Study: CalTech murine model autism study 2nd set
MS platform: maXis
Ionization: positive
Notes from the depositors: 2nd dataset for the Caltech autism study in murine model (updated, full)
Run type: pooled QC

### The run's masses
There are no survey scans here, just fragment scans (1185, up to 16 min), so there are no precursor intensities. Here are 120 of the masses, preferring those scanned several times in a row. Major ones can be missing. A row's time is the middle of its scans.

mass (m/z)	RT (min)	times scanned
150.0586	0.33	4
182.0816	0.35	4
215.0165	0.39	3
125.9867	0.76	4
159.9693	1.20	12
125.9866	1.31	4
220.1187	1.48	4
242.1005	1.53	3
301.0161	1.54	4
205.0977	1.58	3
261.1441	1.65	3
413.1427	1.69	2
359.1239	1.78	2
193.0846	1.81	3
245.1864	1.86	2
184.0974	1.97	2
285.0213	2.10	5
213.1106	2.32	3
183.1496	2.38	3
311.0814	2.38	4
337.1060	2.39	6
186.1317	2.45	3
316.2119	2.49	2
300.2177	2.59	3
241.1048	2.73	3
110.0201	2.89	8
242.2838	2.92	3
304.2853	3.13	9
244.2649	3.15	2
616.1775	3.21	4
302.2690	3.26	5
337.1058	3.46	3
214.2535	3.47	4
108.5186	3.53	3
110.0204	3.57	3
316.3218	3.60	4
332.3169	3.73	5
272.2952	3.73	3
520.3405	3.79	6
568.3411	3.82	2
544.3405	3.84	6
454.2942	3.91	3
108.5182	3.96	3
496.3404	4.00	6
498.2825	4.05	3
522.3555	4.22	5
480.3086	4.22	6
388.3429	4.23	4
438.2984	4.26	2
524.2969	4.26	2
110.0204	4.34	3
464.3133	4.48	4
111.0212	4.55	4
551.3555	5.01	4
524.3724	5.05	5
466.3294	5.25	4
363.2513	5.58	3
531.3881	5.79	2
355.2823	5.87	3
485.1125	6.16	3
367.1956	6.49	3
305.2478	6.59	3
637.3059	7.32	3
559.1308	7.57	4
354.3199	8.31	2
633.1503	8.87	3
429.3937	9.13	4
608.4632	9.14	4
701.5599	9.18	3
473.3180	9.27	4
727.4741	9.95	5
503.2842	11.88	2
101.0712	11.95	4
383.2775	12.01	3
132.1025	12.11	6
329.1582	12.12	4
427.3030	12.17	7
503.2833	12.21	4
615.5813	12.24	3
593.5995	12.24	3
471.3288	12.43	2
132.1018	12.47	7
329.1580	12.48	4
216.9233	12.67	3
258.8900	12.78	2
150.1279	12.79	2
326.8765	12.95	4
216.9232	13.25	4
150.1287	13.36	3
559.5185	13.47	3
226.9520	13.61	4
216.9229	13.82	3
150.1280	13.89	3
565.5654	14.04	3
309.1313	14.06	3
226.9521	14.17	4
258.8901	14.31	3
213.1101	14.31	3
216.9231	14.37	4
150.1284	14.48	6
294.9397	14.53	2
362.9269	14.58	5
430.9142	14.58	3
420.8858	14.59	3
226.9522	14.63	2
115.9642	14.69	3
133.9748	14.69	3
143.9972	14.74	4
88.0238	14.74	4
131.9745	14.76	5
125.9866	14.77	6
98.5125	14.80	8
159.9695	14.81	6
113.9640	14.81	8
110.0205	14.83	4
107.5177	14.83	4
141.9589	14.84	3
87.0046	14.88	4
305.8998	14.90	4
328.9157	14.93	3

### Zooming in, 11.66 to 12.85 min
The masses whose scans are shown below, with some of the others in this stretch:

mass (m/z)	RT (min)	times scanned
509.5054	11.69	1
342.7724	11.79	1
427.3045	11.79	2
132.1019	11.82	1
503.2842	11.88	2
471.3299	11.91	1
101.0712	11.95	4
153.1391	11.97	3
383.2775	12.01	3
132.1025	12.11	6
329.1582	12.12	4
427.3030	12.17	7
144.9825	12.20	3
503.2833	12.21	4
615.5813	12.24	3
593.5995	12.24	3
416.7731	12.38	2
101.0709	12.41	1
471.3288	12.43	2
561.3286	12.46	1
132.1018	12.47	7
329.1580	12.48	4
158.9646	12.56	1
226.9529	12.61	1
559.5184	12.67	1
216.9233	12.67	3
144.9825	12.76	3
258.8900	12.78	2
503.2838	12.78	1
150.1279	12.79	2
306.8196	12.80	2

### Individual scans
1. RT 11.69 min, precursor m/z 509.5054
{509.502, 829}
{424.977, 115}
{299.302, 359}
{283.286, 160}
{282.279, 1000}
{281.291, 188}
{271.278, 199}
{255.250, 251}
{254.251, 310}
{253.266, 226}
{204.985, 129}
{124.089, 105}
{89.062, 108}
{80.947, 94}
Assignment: Tentative composition C32H65N2O2+.

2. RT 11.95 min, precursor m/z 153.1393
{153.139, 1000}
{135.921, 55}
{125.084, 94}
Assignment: Tentative composition C9H17N2+. A better scan would help confirm this.

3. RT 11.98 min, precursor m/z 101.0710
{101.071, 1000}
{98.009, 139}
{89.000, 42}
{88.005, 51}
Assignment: Tentative composition C4H9N2O+. A better scan would help confirm this.

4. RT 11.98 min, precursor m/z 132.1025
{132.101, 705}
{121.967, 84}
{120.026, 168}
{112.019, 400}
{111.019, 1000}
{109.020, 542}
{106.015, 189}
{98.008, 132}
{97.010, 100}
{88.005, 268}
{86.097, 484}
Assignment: Ion formula C6H14NO2+; adduct and structure open. Much of the strong signal is not assigned to this ion.

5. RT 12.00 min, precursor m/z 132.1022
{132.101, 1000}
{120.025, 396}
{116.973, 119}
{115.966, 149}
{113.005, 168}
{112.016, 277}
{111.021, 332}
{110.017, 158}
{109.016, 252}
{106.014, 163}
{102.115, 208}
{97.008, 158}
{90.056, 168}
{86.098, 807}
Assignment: Ion formula C6H14NO2+; adduct and structure open. Much of the strong signal is not assigned to this ion.

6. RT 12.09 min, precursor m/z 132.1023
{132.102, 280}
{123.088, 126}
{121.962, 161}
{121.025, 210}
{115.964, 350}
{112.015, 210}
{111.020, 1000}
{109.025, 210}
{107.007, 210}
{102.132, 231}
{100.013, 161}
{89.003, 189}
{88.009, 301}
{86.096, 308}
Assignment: C6H14NO2+; most likely C6H13NO2 as [M+H]+. No structure assigned. Much of the strong signal is not assigned to this ion.

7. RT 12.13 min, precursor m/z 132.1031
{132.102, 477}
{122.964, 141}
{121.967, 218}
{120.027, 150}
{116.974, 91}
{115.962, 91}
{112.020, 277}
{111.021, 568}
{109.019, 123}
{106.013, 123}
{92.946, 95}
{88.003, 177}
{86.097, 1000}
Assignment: Tentatively Leucine, CC(C)CC(N)C(=O)O or a related isomer (C6H13NO2, [M+H]+). Much of the strong signal is not assigned to this ion.

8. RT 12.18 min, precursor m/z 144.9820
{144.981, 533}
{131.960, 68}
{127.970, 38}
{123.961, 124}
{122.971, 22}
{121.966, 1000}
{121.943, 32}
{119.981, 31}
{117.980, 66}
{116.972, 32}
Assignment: Reads as inorganic or metal-containing ion. Estimated probability 0.80.

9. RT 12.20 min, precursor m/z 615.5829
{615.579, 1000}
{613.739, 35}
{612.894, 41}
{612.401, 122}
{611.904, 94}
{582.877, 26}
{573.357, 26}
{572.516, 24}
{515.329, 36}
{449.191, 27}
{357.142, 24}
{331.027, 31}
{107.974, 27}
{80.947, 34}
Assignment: Ion formula C38H76N2NaO2+; adduct and structure open. This ion alone may not settle the call.

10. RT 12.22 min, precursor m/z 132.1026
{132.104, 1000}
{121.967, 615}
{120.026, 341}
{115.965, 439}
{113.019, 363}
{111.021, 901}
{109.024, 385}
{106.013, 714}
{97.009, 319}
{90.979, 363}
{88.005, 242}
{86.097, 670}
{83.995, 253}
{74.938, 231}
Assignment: C6H14NO2+; most likely C6H13NO2 as [M+H]+. No structure assigned. Much of the strong signal is not assigned to this ion.

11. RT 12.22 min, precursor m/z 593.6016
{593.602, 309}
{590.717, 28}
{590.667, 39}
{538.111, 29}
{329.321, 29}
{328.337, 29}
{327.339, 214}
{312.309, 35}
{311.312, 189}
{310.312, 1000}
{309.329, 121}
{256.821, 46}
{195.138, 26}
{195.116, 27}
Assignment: Tentative composition C38H77N2O2+. This spectrum alone may not be enough to confirm it. Estimated probability 0.63.
Peak assignments: 309.329: C20H41N2+; 310.312: C20H40NO+; 327.339: C20H43N2O+; 593.602: precursor
Structure candidates for C38H76N2O2 [M+H]+, most likely first: CCCCCCCCCCCCCCCCCC(=O)NCCNC(=O)CCCCCCCCCCCCCCCCC (0.39); other (0.61)

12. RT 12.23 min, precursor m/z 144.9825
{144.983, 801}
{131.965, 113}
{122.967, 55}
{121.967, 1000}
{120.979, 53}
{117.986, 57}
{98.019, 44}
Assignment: Reads as inorganic or metal-containing ion. Estimated probability 0.80.

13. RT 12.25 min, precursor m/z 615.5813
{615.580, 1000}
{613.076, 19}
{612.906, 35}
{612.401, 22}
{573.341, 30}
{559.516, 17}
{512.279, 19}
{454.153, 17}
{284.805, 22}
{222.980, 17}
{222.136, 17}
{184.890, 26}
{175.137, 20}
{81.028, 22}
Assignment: Ion formula C38H76N2NaO2+; adduct and structure open. This ion alone may not settle the call.

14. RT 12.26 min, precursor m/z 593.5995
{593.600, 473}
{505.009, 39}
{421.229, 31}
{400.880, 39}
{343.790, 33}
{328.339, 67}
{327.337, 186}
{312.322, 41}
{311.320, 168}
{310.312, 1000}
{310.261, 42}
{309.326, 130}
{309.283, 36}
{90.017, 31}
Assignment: Likely CCCCCCCCCCCCCCCCCC(=O)NCCNC(=O)CCCCCCCCCCCCCCCCC or a close isomer (C38H76N2O2, [M+H]+). Estimated probability 0.72. Likely class: Fatty Acyls.
Peak assignments: 309.326: C20H41N2+; 310.312: C20H40NO+; 327.337: C20H43N2O+; 593.600: precursor

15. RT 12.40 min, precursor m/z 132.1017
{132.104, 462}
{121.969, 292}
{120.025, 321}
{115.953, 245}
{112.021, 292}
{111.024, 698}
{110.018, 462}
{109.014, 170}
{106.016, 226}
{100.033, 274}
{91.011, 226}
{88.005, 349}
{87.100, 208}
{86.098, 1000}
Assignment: Ion formula C6H14NO2+; adduct and structure open. Much of the strong signal is not assigned to this ion.

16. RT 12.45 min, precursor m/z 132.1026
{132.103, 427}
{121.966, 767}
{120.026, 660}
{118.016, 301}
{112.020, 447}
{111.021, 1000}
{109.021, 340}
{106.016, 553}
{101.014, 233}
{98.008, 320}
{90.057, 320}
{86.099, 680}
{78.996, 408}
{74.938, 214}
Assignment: Ion formula C6H14NO2+; adduct and structure open. Much of the strong signal is not assigned to this ion.

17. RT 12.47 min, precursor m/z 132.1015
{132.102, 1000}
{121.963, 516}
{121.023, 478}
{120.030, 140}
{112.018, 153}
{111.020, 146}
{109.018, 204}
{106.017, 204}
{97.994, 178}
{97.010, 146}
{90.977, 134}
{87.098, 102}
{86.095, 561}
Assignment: Tentative composition C6H14NO2+. Much of the strong signal is not assigned to this ion.

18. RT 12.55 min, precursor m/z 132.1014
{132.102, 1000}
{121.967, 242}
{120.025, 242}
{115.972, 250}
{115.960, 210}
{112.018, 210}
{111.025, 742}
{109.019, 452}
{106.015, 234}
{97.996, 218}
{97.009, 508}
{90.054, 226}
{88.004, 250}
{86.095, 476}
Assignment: Ion formula C6H14NO2+; adduct and structure open. Much of the strong signal is not assigned to this ion.

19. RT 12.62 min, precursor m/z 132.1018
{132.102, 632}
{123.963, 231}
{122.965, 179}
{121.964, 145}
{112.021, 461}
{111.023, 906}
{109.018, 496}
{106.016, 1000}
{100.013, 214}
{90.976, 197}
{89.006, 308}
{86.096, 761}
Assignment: C6H14NO2+; most likely C6H13NO2 as [M+H]+. No structure assigned. Much of the strong signal is not assigned to this ion.

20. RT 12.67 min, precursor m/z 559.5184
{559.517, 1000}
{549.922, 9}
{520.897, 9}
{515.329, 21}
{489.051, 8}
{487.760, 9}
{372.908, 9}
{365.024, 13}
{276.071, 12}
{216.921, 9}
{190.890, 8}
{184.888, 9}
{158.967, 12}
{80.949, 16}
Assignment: Ion formula C34H68N2NaO2+; adduct and structure open. This ion alone may not settle the call.

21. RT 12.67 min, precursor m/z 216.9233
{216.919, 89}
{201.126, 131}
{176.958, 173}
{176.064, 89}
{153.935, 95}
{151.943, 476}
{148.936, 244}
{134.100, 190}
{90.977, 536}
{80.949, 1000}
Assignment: Reads as inorganic or metal-containing ion. Estimated probability 0.80.

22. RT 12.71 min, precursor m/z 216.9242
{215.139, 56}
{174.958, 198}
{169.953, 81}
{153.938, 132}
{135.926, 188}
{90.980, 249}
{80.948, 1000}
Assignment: Reads as salt cluster ion (C2H2O4ClNa4+). Estimated probability 0.97.

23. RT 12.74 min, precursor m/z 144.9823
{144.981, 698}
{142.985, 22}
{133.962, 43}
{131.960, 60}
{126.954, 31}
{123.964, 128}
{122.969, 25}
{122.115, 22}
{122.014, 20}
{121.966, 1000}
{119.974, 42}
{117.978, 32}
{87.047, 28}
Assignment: Reads as inorganic or metal-containing ion. Estimated probability 0.80.

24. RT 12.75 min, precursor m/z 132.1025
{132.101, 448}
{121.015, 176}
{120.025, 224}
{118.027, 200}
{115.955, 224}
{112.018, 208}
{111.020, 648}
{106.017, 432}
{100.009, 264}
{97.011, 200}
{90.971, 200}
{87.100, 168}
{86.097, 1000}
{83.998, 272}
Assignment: C6H14NO2+; most likely C6H13NO2 as [M+H]+. No structure assigned. Much of the strong signal is not assigned to this ion.

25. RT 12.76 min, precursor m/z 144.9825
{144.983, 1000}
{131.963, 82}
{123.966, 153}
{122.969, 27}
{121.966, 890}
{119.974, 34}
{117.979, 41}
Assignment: Reads as inorganic or metal-containing ion. Estimated probability 0.80.

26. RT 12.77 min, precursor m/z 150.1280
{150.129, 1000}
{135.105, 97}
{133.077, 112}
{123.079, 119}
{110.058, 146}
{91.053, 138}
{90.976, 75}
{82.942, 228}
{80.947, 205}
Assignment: Ion formula C10H16N+; adduct and structure open. A better scan would help confirm this.

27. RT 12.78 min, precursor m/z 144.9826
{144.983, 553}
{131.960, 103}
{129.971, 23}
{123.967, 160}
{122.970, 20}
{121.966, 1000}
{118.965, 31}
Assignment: Reads as inorganic or metal-containing ion. Estimated probability 0.80.

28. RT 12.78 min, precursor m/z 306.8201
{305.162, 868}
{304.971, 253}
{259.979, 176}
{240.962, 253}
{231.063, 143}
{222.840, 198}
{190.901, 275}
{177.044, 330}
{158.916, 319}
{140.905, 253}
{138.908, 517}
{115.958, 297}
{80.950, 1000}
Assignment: Reads as inorganic or metal-containing ion. A better scan would help confirm this. Estimated probability 0.78.

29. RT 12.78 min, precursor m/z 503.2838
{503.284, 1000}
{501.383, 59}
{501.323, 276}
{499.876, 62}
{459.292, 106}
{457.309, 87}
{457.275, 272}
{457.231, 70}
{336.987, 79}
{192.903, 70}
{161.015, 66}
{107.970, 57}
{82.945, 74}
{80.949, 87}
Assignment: Precursor loses CO2 to 459.292.

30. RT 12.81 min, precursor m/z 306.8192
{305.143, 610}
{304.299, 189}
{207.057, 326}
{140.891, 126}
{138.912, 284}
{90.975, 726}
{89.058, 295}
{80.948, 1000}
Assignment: Reads as inorganic or metal-containing ion. A better scan would help confirm this. Estimated probability 0.59.

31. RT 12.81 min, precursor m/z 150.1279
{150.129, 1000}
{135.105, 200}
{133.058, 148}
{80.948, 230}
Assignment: Ion formula C10H16N+; adduct and structure open.

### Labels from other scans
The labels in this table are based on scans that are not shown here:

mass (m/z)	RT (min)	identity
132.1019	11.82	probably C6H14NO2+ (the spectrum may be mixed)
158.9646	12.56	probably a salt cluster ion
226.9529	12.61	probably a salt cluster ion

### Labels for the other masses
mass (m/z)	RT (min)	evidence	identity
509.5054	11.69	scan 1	tentatively C32H65N2O2+
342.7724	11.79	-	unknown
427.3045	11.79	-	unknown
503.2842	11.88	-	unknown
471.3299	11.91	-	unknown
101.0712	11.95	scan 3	tentatively C4H9N2O+
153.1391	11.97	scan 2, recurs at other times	tentatively C9H17N2+ (perhaps background, or a peak's tail)
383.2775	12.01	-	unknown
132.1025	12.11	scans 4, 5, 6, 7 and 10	tentatively Leucine or an isomer, C6H13NO2 [M+H]+ (the spectrum may be mixed)
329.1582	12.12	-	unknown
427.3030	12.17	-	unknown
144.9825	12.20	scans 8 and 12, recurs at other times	probably an inorganic or metal-containing ion (perhaps background, or a peak's tail)
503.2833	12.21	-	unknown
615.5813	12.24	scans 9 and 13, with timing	probably [M+Na]+ of the molecule that gives 593.5995 (C38H76N2O2), usually a lab contaminant
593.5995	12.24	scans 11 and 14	likely CCCCCCCCCCCCCCCCCC(=O)NCCNC(=O)CCCCCCCCCCCCCCCCC or an isomer, C38H76N2O2 [M+H]+, usually a lab contaminant
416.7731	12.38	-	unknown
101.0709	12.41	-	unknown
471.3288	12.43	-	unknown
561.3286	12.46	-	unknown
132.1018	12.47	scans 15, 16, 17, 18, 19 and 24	probably C6H13NO2 [M+H]+ (the spectrum may be mixed)
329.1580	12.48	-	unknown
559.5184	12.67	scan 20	probably C34H68N2NaO2+
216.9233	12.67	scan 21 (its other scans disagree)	probably an inorganic or metal-containing ion
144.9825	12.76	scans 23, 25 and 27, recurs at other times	probably an inorganic or metal-containing ion (perhaps background, or a peak's tail)
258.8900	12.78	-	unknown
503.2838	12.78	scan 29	unknown
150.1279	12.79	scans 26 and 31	probably C10H16N+
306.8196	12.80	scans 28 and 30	probably an inorganic or metal-containing ion

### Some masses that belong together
- At 12.24 min, 2 masses probably come from one molecule, likely CCCCCCCCCCCCCCCCCC(=O)NCCNC(=O)CCCCCCCCCCCCCCCCC or an isomer (C38H76N2O2), usually a lab contaminant: 593.5995 [M+H]+ and 615.5813 [M+Na]+.